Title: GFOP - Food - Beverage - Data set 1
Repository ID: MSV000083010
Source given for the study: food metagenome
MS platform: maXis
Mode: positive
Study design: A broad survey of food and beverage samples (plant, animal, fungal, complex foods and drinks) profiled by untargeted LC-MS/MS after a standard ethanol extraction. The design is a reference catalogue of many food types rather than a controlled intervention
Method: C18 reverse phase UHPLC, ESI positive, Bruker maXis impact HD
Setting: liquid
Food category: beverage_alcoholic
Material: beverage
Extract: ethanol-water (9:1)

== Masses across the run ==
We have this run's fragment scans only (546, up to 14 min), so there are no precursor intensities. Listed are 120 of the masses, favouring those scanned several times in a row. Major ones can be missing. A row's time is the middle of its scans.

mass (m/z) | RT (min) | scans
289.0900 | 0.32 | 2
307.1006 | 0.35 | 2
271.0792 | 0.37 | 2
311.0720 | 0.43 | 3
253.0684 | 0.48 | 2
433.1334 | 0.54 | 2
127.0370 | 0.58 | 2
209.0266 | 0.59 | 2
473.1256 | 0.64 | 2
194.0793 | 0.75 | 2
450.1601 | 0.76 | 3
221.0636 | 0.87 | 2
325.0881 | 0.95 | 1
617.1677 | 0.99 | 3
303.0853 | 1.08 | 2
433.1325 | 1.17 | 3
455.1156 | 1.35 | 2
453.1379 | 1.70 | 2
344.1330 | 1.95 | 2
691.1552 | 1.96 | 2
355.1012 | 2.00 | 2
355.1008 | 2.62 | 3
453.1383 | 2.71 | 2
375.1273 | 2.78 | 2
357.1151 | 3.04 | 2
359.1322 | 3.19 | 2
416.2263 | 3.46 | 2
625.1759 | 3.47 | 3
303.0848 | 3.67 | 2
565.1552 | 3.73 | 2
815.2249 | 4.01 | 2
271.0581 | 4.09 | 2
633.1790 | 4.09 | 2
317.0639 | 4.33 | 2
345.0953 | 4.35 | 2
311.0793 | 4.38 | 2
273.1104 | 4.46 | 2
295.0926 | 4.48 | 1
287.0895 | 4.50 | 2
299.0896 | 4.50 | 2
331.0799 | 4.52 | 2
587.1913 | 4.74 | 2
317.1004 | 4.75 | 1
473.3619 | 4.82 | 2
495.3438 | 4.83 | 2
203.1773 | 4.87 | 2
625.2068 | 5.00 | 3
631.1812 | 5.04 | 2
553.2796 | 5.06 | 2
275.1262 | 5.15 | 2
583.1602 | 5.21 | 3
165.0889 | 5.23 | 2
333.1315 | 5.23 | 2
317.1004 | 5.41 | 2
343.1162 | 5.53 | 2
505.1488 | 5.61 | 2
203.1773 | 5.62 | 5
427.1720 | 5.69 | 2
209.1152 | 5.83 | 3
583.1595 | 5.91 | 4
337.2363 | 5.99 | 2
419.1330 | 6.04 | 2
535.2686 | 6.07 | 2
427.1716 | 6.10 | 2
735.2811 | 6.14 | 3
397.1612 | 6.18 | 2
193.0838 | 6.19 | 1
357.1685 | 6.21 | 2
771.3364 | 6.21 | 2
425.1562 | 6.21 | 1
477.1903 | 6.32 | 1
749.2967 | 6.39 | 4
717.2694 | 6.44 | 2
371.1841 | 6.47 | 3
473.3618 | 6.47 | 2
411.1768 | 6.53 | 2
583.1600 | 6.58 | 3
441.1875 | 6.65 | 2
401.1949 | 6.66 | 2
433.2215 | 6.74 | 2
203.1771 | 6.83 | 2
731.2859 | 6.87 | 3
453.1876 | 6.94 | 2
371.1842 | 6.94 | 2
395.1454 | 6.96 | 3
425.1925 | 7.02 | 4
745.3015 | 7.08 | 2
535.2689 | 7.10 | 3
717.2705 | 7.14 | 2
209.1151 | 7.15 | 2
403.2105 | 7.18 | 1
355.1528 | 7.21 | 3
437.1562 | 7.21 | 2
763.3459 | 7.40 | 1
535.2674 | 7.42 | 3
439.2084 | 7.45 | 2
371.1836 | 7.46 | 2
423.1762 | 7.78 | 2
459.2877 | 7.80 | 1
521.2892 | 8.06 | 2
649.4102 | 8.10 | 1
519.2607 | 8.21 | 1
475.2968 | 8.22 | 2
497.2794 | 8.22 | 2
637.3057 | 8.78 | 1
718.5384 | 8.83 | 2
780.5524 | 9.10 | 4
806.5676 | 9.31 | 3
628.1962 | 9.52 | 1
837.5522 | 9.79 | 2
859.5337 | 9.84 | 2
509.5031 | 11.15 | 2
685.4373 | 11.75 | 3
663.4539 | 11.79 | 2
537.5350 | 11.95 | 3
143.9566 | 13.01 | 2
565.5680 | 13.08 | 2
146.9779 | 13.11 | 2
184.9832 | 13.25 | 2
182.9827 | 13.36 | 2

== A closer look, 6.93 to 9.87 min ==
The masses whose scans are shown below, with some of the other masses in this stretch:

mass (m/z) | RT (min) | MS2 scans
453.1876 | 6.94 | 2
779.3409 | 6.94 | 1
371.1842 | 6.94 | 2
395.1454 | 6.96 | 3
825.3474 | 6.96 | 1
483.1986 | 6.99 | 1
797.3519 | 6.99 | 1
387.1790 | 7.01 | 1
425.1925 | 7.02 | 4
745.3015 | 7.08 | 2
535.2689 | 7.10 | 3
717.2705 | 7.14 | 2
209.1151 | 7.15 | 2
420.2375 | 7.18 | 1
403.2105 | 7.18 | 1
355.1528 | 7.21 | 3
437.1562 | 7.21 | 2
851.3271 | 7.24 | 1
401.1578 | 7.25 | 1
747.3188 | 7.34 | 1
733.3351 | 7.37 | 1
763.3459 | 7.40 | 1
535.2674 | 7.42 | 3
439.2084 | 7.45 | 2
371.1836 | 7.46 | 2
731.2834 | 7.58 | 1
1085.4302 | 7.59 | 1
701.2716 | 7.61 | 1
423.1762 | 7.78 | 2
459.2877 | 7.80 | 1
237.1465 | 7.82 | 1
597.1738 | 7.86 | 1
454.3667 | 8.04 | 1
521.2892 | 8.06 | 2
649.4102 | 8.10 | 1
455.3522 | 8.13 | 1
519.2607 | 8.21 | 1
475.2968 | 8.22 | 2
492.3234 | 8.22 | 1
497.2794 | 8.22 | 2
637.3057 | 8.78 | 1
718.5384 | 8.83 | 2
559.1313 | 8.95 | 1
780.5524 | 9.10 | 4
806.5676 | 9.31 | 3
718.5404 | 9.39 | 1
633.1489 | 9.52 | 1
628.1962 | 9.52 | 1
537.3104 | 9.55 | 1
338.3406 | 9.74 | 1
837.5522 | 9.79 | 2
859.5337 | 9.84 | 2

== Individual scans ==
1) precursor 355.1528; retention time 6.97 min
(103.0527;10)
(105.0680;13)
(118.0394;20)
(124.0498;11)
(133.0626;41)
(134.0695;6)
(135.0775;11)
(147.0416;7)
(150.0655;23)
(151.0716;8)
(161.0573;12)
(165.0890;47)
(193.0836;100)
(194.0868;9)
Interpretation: The ion is C21H23O5+.
Structure candidates for C21H24O6 [M+H-H2O]+, most likely first: C=CCc1cc(OC)c(OC(C)C(O)c2ccc3c(c2)OCO3)c(OC)c1 (0.39) | something else (0.61)
Assigned peaks: 103.0527 C8H7+ | 105.0680 C8H9+ | 133.0626 C9H9O+ | 135.0775 C9H11O+ | 147.0416 C9H7O2+ | 161.0573 C10H9O2+ | 165.0890 C10H13O2+ | 193.0836 C11H13O3+

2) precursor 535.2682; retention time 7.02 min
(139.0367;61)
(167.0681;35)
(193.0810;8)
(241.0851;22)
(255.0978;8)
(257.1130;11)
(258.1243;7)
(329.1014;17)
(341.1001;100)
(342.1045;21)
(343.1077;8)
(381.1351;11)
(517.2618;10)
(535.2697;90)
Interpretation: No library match. No formula scored well.

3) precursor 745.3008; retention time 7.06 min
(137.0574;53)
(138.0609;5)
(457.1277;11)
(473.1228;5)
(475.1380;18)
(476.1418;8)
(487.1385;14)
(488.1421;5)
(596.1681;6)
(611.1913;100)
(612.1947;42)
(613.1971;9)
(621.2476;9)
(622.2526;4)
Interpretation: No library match. Tentative formulas, best first: C33H49N2O17+ 0.09.

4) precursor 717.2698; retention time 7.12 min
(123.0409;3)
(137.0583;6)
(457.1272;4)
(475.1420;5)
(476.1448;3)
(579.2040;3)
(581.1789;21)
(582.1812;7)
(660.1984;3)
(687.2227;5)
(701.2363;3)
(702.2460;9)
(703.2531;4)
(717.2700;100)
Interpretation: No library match. Tentative formulas, best first: C34H46NaO15+ 0.14.

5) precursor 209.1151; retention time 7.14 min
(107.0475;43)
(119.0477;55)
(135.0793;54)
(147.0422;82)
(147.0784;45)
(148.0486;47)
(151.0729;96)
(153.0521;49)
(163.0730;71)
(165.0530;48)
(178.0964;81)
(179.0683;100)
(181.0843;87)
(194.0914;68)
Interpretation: Ion C12H17O3+, likely [M+H]+ of C12H16O3; structure open.
Structure candidates for C12H16O3 [M+H]+, most likely first: Isoelemicin, CC=Cc1cc(OC)c(OC)c(OC)c1 (0.37) | alpha-Asarone, CC=Cc1cc(OC)c(OC)cc1OC (0.17) | something else (0.46)
Assigned peaks: 107.0475 C7H7O+ | 119.0477 C8H7O+ | 135.0793 C9H11O+ | 147.0422 C9H7O2+ | 147.0784 C10H11O+ | 151.0729 C9H11O2+ | 153.0521 C8H9O3+ | 163.0730 C10H11O2+ | 165.0530 C9H9O3+ | 179.0683 C10H11O3+ | 181.0843 C10H13O3+

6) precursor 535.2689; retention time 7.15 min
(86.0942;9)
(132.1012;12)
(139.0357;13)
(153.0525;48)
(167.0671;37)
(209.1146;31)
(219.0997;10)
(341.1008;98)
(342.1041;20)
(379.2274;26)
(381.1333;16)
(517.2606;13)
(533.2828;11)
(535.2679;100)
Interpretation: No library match. Tentative formulas, best first: C33H35N4O3+ 0.12. By mass alone: 86.0942 C5H12N+.

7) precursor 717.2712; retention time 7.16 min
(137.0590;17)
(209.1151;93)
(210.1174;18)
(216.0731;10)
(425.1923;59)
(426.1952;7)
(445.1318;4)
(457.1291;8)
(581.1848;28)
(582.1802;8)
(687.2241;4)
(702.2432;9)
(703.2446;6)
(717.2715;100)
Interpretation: Best ion formula, uncertain: C34H46NaO15+.
Assigned peaks: 137.0590 C8H9O2+ | 209.1151 C12H17O3+ | 445.1318 C19H25O12+ | 581.1848 C27H33O14+ | 687.2241 C32H40NaO15+ | 703.2446 C33H44NaO15+ | 717.2715 precursor

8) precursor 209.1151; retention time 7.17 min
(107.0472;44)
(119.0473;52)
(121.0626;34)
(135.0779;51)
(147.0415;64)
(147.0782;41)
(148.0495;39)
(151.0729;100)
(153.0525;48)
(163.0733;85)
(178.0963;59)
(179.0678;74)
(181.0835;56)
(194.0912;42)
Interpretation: Ion C12H17O3+, likely [M+H]+ of C12H16O3; structure open.
Structure candidates for C12H16O3 [M+H]+, most likely first: Isoelemicin, CC=Cc1cc(OC)c(OC)c(OC)c1 (0.37) | alpha-Asarone, CC=Cc1cc(OC)c(OC)cc1OC (0.17) | something else (0.46)
Assigned peaks: 107.0472 C7H7O+ | 119.0473 C8H7O+ | 121.0626 C8H9O+ | 135.0779 C9H11O+ | 147.0415 C9H7O2+ | 147.0782 C10H11O+ | 151.0729 C9H11O2+ | 153.0525 C8H9O3+ | 163.0733 C10H11O2+ | 179.0678 C10H11O3+ | 181.0835 C10H13O3+

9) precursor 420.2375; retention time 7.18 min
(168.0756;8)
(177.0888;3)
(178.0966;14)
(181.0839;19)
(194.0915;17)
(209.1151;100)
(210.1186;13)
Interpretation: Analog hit: 3-[3-methoxy-4-[1-(3,4,5-trimethoxyphenyl)propan-2-yloxy]phenyl]prop-2-en-1-ol | COc1cc(C=CCO)ccc1OC(C)Cc1cc(OC)c(OC)c(OC)c1 | [M+NH4]+ | delta +14.0157 | +CH2. That gives C23H30O6 ([M+NH4]+). Most simply one more CH2 (methylated form or homolog), position undetermined.
Assigned peaks: 177.0888 C11H13O2+ | 181.0839 C10H13O3+ | 209.1151 C12H17O3+

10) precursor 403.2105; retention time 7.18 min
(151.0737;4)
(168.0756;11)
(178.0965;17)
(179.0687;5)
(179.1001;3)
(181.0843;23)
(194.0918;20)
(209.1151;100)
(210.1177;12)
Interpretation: Elutes with scan 9, and together they fit one molecule, C23H30O6, as [M+NH4]+ there and [M+H]+ here. That would make the ion C23H31O6+.
Assigned peaks: 151.0737 C9H11O2+ | 179.0687 C10H11O3+ | 181.0843 C10H13O3+ | 209.1151 C12H17O3+

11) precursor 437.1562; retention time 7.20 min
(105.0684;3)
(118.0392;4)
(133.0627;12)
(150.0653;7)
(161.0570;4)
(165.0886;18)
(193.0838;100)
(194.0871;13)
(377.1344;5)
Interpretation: The ion is C23H26NaO7+. Likely class: Benzene and substituted derivatives.
Assigned peaks: 133.0627 C9H9O+ | 161.0570 C10H9O2+ | 165.0886 C10H13O2+ | 193.0838 C11H13O3+

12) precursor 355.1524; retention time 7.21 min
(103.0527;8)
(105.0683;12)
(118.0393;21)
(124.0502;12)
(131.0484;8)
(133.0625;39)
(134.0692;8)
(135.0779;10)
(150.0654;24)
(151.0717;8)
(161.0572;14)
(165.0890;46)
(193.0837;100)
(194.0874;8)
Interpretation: The ion is C21H23O5+.
Structure candidates for C21H24O6 [M+H-H2O]+, most likely first: C=CCc1cc(OC)c(OC(C)C(O)c2ccc3c(c2)OCO3)c(OC)c1 (0.39) | something else (0.61)
Assigned peaks: 103.0527 C8H7+ | 105.0683 C8H9+ | 131.0484 C9H7O+ | 133.0625 C9H9O+ | 135.0779 C9H11O+ | 161.0572 C10H9O2+ | 165.0890 C10H13O2+ | 193.0837 C11H13O3+

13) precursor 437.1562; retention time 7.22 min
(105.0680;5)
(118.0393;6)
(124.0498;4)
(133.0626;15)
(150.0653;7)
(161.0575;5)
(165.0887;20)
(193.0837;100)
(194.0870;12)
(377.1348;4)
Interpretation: The ion is C23H26NaO7+. Likely class: Benzene and substituted derivatives.
Assigned peaks: 105.0680 C8H9+ | 133.0626 C9H9O+ | 161.0575 C10H9O2+ | 165.0887 C10H13O2+ | 193.0837 C11H13O3+

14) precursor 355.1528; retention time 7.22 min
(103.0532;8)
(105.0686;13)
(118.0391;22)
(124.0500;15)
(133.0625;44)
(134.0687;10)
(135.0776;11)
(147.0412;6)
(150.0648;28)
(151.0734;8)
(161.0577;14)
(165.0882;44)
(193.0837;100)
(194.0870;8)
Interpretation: The ion is C21H23O5+.
Structure candidates for C21H24O6 [M+H-H2O]+, most likely first: C=CCc1cc(OC)c(OC(C)C(O)c2ccc3c(c2)OCO3)c(OC)c1 (0.39) | something else (0.61)
Assigned peaks: 103.0532 C8H7+ | 105.0686 C8H9+ | 133.0625 C9H9O+ | 135.0776 C9H11O+ | 147.0412 C9H7O2+ | 151.0734 C9H11O2+ | 161.0577 C10H9O2+ | 165.0882 C10H13O2+ | 193.0837 C11H13O3+

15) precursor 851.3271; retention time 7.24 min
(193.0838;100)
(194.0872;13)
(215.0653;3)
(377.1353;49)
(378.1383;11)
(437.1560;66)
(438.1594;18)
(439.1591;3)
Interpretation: [2M+Na]+ of C23H26O7; best candidate, uncertain: C=CCc1cc(OC)c(OC(C)C(OC(C)=O)c2ccc3c(c2)OCO3)c(OC)c1. Another ion of the same compound would help confirm this.
Assigned peaks: 193.0838 C11H13O3+

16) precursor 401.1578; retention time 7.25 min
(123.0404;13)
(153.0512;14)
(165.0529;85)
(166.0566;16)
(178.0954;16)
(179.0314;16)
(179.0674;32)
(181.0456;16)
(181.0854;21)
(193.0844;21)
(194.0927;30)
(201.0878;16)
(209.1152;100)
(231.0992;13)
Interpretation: Ion C22H25O7+, likely [M+H]+ of C22H24O7; structure open.
Structure candidates for C22H24O7 [M+H]+, most likely first: 3,4,3',4'-dimethylene-dioxy-5,5'-dimethoxy-7,7'-epoxylignan, COc1cc(C2OC(c3cc(OC)c4c(c3)OCO4)C(C)C2C)cc2c1OCO2 (0.40) | something else (0.60)
Assigned peaks: 165.0529 C9H9O3+ | 179.0314 C9H7O4+ | 179.0674 C10H11O3+ | 181.0854 C10H13O3+ | 193.0844 C11H13O3+ | 201.0878 C13H13O2+ | 209.1152 C12H17O3+ | 231.0992 C14H15O3+

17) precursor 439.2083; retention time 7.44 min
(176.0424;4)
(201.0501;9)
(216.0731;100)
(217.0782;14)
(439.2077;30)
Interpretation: [M+Na]+ of C24H32O6; a weak lead is C=CCc1cc(OC)c(OC(C)C(OC(C)C)c2ccc(O)c(OC)c2)c(OC)c1 or something close to it.
Structure candidates for C24H32O6 [M+Na]+, most likely first: C=CCc1cc(OC)c(OC(C)C(OC(C)C)c2ccc(O)c(OC)c2)c(OC)c1 (0.31) | C=CCc1cc(OC)c(OC(C)C(OCC)c2ccc(OC)c(OC)c2)c(OC)c1 (in silico) (0.07) | something else (0.62)
Assigned peaks: 201.0501 C10H10NaO3+ | 439.2077 precursor

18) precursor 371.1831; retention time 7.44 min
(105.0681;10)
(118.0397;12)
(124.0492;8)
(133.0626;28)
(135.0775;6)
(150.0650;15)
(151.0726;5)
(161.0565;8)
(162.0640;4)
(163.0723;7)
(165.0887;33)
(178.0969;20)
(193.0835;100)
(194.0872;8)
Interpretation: [M+H-H2O]+ of C22H28O6; a weak lead is C=CCc1cc(OC)c(OC(C)C(O)c2ccc(OC)c(OC)c2)c(OC)c1 or something close to it.
Structure candidates for C22H28O6 [M+H-H2O]+, most likely first: C=CCc1cc(OC)c(OC(C)C(O)c2ccc(OC)c(OC)c2)c(OC)c1 (0.34) | C=CCc1cc(OC)c(OC(C)C(OC)c2ccc(O)c(OC)c2)c(OC)c1 (0.11) | something else (0.55)
Assigned peaks: 105.0681 C8H9+ | 133.0626 C9H9O+ | 135.0775 C9H11O+ | 151.0726 C9H11O2+ | 161.0565 C10H9O2+ | 163.0723 C10H11O2+ | 165.0887 C10H13O2+ | 193.0835 C11H13O3+

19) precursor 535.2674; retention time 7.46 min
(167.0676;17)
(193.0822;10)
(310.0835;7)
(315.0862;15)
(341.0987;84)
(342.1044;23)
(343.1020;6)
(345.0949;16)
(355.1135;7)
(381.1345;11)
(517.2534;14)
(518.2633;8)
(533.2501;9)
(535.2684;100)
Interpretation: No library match. Tentative formulas, best first: C33H35N4O3+ 0.14. Losses from the precursor: H2O to 517.2534.

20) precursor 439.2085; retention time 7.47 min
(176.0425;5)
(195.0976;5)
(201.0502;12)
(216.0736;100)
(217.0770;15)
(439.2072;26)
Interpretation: [M+Na]+ of C24H32O6; a weak lead is C=CCc1cc(OC)c(OC(C)C(OC(C)C)c2ccc(O)c(OC)c2)c(OC)c1 or something close to it.
Structure candidates for C24H32O6 [M+Na]+, most likely first: C=CCc1cc(OC)c(OC(C)C(OC(C)C)c2ccc(O)c(OC)c2)c(OC)c1 (0.31) | C=CCc1cc(OC)c(OC(C)C(OCC)c2ccc(OC)c(OC)c2)c(OC)c1 (in silico) (0.07) | something else (0.62)
Assigned peaks: 195.0976 C9H16NaO3+ | 201.0502 C10H10NaO3+ | 439.2072 precursor

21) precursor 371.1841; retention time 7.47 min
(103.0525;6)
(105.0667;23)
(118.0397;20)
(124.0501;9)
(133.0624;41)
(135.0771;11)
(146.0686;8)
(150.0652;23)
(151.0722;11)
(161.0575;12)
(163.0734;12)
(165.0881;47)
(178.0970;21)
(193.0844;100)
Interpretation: [M+H-H2O]+ of C22H28O6; a weak lead is C=CCc1cc(OC)c(OC(C)C(O)c2ccc(OC)c(OC)c2)c(OC)c1 or something close to it.
Structure candidates for C22H28O6 [M+H-H2O]+, most likely first: C=CCc1cc(OC)c(OC(C)C(O)c2ccc(OC)c(OC)c2)c(OC)c1 (0.34) | C=CCc1cc(OC)c(OC(C)C(OC)c2ccc(O)c(OC)c2)c(OC)c1 (0.11) | something else (0.55)
Assigned peaks: 103.0525 C8H7+ | 133.0624 C9H9O+ | 151.0722 C9H11O2+ | 161.0575 C10H9O2+ | 163.0734 C10H11O2+ | 165.0881 C10H13O2+ | 193.0844 C11H13O3+

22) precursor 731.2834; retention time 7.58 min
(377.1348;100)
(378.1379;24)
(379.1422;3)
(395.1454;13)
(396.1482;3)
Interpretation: The ion is C42H44NaO10+.

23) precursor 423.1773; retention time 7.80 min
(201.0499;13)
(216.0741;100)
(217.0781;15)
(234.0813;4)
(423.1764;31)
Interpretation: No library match. Tentative formulas, best first: C17H31N2O8S+ 0.10.

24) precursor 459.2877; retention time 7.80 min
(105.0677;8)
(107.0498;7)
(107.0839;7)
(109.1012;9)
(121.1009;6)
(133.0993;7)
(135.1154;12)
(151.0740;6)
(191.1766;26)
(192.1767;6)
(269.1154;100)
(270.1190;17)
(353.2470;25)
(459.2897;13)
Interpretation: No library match. No formula scored well. By mass alone: 135.1154 C10H15+, 121.1009 C9H13+, 109.1012 C8H13+.

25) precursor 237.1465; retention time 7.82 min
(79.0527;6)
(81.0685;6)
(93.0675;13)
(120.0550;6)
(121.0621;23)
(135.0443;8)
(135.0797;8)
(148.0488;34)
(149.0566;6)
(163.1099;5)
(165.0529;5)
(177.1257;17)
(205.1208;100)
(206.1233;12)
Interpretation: Ion C14H21O3+, likely [M+H]+ of C14H20O3; structure open. Likely class: Benzene and substituted derivatives.
Assigned peaks: 79.0527 C6H7+ | 81.0685 C6H9+ | 93.0675 C7H9+ | 121.0621 C8H9O+ | 135.0797 C9H11O+ | 149.0566 C9H9O2+ | 163.1099 C11H15O+ | 165.0529 C9H9O3+ | 177.1257 C12H17O+ | 205.1208 C13H17O2+

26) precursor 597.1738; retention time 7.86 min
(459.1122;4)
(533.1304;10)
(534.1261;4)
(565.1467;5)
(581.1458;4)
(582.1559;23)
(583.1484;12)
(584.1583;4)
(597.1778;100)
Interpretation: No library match. Tentative formulas, best first: C26H33N2O12S+ 0.10. Losses from the precursor: CH4O to 565.1467.

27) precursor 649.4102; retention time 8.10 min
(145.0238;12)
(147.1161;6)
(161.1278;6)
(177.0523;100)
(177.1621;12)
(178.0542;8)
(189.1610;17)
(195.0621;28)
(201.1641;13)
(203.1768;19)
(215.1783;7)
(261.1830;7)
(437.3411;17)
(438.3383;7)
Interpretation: [M+H]+ of C40H56O7; a weak lead is Eucalyptolic acid, COc1cc(C=CC(=O)OC2C(O)CC3(C)C(CCC4(C)C3CC=C3C5CC(C)(C)CCC5(C(=O)O)CCC34C)C2(C)C)ccc1O or something close to it. Likely class: Prenol lipids.
Assigned peaks: 147.1161 C11H15+ | 177.0523 C10H9O3+ | 177.1621 C13H21+ | 189.1610 C14H21+ | 195.0621 C10H11O4+ | 203.1768 C15H23+ | 215.1783 C16H23+ | 261.1830 C17H25O2+

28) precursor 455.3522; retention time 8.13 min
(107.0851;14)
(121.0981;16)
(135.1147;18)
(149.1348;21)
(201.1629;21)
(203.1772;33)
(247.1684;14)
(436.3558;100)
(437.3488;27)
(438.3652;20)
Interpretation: The ion is C30H47O3+. This scan alone may not settle the call.

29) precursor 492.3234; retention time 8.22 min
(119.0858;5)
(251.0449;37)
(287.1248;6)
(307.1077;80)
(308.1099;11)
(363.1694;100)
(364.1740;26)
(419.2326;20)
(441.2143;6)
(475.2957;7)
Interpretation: [M+NH4]+ of C28H43O4P; best candidate, uncertain: bis(2,4-ditert-butylphenyl) hydrogen phosphate, CC(C)(C)c1ccc(OP(=O)(O)Oc2ccc(C(C)(C)C)cc2C(C)(C)C)c(C(C)(C)C)c1. Likely class: Organic phosphoric acids and derivatives.
Structure candidates for C28H43O4P [M+NH4]+, most likely first: bis(2,4-ditert-butylphenyl) hydrogen phosphate, CC(C)(C)c1ccc(OP(=O)(O)Oc2ccc(C(C)(C)C)cc2C(C)(C)C)c(C(C)(C)C)c1 (0.63) | bis(2,6-ditert-butylphenyl) hydrogen phosphate, CC(C)(C)c1cccc(C(C)(C)C)c1OP(=O)(O)Oc1c(C(C)(C)C)cccc1C(C)(C)C (0.04) | bis(3,5-ditert-butylphenyl) hydrogen phosphate, CC(C)(C)c1cc(OP(=O)(O)Oc2cc(C(C)(C)C)cc(C(C)(C)C)c2)cc(C(C)(C)C)c1 (0.03) | something else (0.30)
Assigned peaks: 307.1077 C16H20O4P+ | 363.1694 C20H28O4P+ | 419.2326 C24H36O4P+ | 475.2957 C28H44O4P+

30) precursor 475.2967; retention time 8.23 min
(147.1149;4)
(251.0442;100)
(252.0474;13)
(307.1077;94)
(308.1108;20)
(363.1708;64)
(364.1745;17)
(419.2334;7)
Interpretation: Elutes with scan 29, and together they fit one molecule, C28H43O4P, as [M+NH4]+ there and [M+H]+ here. The ion is then C28H44O4P+.
Assigned peaks: 147.1149 C11H15+ | 307.1077 C16H20O4P+ | 363.1708 C20H28O4P+ | 419.2334 C24H36O4P+

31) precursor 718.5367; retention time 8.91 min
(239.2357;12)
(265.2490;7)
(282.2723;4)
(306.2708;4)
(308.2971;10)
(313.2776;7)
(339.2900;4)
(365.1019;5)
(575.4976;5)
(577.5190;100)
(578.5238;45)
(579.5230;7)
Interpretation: Lipid: PE 34:1 (C39H76NO8P, [M+H]+).
Assigned peaks: 239.2357 C16H31O+ | 265.2490 C18H33O+ | 575.4976 C37H67O4+

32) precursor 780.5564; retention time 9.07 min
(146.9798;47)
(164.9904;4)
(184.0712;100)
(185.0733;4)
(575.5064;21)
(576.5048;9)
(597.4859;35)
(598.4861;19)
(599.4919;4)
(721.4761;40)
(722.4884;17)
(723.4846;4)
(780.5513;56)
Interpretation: A weak lead: PC 36:5, C44H78NO8P, [M+H]+.
Assigned peaks: 184.0712 C5H15NO4P+ | 575.5064 C34H72O4P+ | 597.4859 C39H65O4+ | 721.4761 C41H70O8P+ | 723.4846 C41H72O8P+ | 780.5513 precursor

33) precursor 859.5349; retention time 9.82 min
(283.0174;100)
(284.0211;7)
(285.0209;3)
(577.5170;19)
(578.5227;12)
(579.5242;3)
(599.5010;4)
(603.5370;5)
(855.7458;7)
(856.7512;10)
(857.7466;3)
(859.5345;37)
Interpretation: Ion C43H81NaO13P+, likely [M+Na]+ of C43H81O13P; structure open. Likely class: Glycerophospholipids.
Assigned peaks: 577.5170 C37H69O4+ | 599.5010 C39H67O4+

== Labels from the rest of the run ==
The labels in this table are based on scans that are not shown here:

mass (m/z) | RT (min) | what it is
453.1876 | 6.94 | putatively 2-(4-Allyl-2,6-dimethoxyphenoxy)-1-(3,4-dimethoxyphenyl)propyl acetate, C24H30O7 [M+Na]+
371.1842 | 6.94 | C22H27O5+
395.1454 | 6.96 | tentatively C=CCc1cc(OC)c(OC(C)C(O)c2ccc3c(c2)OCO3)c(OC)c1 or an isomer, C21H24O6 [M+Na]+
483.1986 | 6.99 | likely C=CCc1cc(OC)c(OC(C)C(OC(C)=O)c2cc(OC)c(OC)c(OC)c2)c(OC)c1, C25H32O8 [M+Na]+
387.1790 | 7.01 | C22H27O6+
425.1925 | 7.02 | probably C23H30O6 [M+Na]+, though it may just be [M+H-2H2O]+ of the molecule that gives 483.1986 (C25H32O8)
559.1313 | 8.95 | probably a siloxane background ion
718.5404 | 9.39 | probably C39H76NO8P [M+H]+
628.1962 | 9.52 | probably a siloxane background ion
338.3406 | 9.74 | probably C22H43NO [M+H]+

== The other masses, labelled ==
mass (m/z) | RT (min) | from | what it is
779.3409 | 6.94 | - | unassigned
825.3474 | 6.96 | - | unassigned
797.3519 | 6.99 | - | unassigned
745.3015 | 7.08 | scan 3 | unassigned
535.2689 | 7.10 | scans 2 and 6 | unassigned
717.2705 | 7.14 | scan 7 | tentatively C34H46NaO15+
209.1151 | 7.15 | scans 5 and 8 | probably C12H16O3 [M+H]+
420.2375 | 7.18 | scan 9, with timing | probably [M+NH4]+ of the molecule that gives 403.2105 (C23H30O6)
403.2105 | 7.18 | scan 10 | probably C23H30O6 [M+H]+
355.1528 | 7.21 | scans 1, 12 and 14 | C21H23O5+
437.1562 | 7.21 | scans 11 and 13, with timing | probably [M+Na]+ of the molecule that gives 851.3271 (C23H26O7)
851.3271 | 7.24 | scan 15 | tentatively C=CCc1cc(OC)c(OC(C)C(OC(C)=O)c2ccc3c(c2)OCO3)c(OC)c1, C23H26O7 [2M+Na]+
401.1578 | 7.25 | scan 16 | probably C22H24O7 [M+H]+
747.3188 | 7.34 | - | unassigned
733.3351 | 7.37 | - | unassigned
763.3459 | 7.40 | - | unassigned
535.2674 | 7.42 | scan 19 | unassigned
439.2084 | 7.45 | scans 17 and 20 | tentatively C=CCc1cc(OC)c(OC(C)C(OC(C)C)c2ccc(O)c(OC)c2)c(OC)c1 or an isomer, C24H32O6 [M+Na]+
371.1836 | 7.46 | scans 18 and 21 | tentatively C=CCc1cc(OC)c(OC(C)C(O)c2ccc(OC)c(OC)c2)c(OC)c1 or an isomer, C22H28O6 [M+H-H2O]+
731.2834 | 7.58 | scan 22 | C42H44NaO10+
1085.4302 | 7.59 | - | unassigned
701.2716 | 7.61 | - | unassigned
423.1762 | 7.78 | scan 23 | unassigned
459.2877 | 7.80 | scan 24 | unassigned
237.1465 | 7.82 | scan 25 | probably C14H20O3 [M+H]+
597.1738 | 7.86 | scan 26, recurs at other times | unassigned (perhaps background, or a peak's tail)
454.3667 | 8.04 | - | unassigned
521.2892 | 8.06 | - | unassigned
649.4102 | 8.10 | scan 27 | tentatively Eucalyptolic acid or an isomer, C40H56O7 [M+H]+
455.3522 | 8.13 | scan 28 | probably C30H47O3+
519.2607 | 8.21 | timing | probably [M+2Na-H]+ of the molecule that gives 492.3234 (C28H43O4P), usually a lab contaminant
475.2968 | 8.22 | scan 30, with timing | probably [M+H]+ of the molecule that gives 492.3234 (C28H43O4P), usually a lab contaminant
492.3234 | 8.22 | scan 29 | tentatively bis(2,4-ditert-butylphenyl) hydrogen phosphate, C28H43O4P [M+NH4]+, usually a lab contaminant
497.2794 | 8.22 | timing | probably [M+Na]+ of the molecule that gives 492.3234 (C28H43O4P), usually a lab contaminant
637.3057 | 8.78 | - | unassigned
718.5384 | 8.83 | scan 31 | PE 34:1, C39H76NO8P [M+H]+
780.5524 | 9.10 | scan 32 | tentatively PC 36:5, C44H78NO8P [M+H]+
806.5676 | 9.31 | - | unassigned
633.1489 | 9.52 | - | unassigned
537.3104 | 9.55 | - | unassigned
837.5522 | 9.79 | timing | probably [M+H]+ of the molecule that gives 859.5337 (C43H81O13P)
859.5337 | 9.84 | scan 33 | probably C43H81O13P [M+Na]+

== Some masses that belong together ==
- At 7.18 min, 2 masses probably come from one molecule, C23H30O6: 403.2105 [M+H]+ and 420.2375 [M+NH4]+.
- At 7.24 min, 2 masses probably come from one molecule, tentatively C=CCc1cc(OC)c(OC(C)C(OC(C)=O)c2ccc3c(c2)OCO3)c(OC)c1 (C23H26O7): 851.3271 [2M+Na]+ and 437.1562 [M+Na]+.
- At 8.22 min, 4 masses probably come from one molecule, tentatively bis(2,4-ditert-butylphenyl) hydrogen phosphate (C28H43O4P), usually a lab contaminant: 492.3234 [M+NH4]+, 475.2968 [M+H]+, 497.2794 [M+Na]+ and 519.2607 [M+2Na-H]+.
- At 9.84 min, 2 masses probably come from one molecule, C43H81O13P: 859.5337 [M+Na]+ and 837.5522 [M+H]+.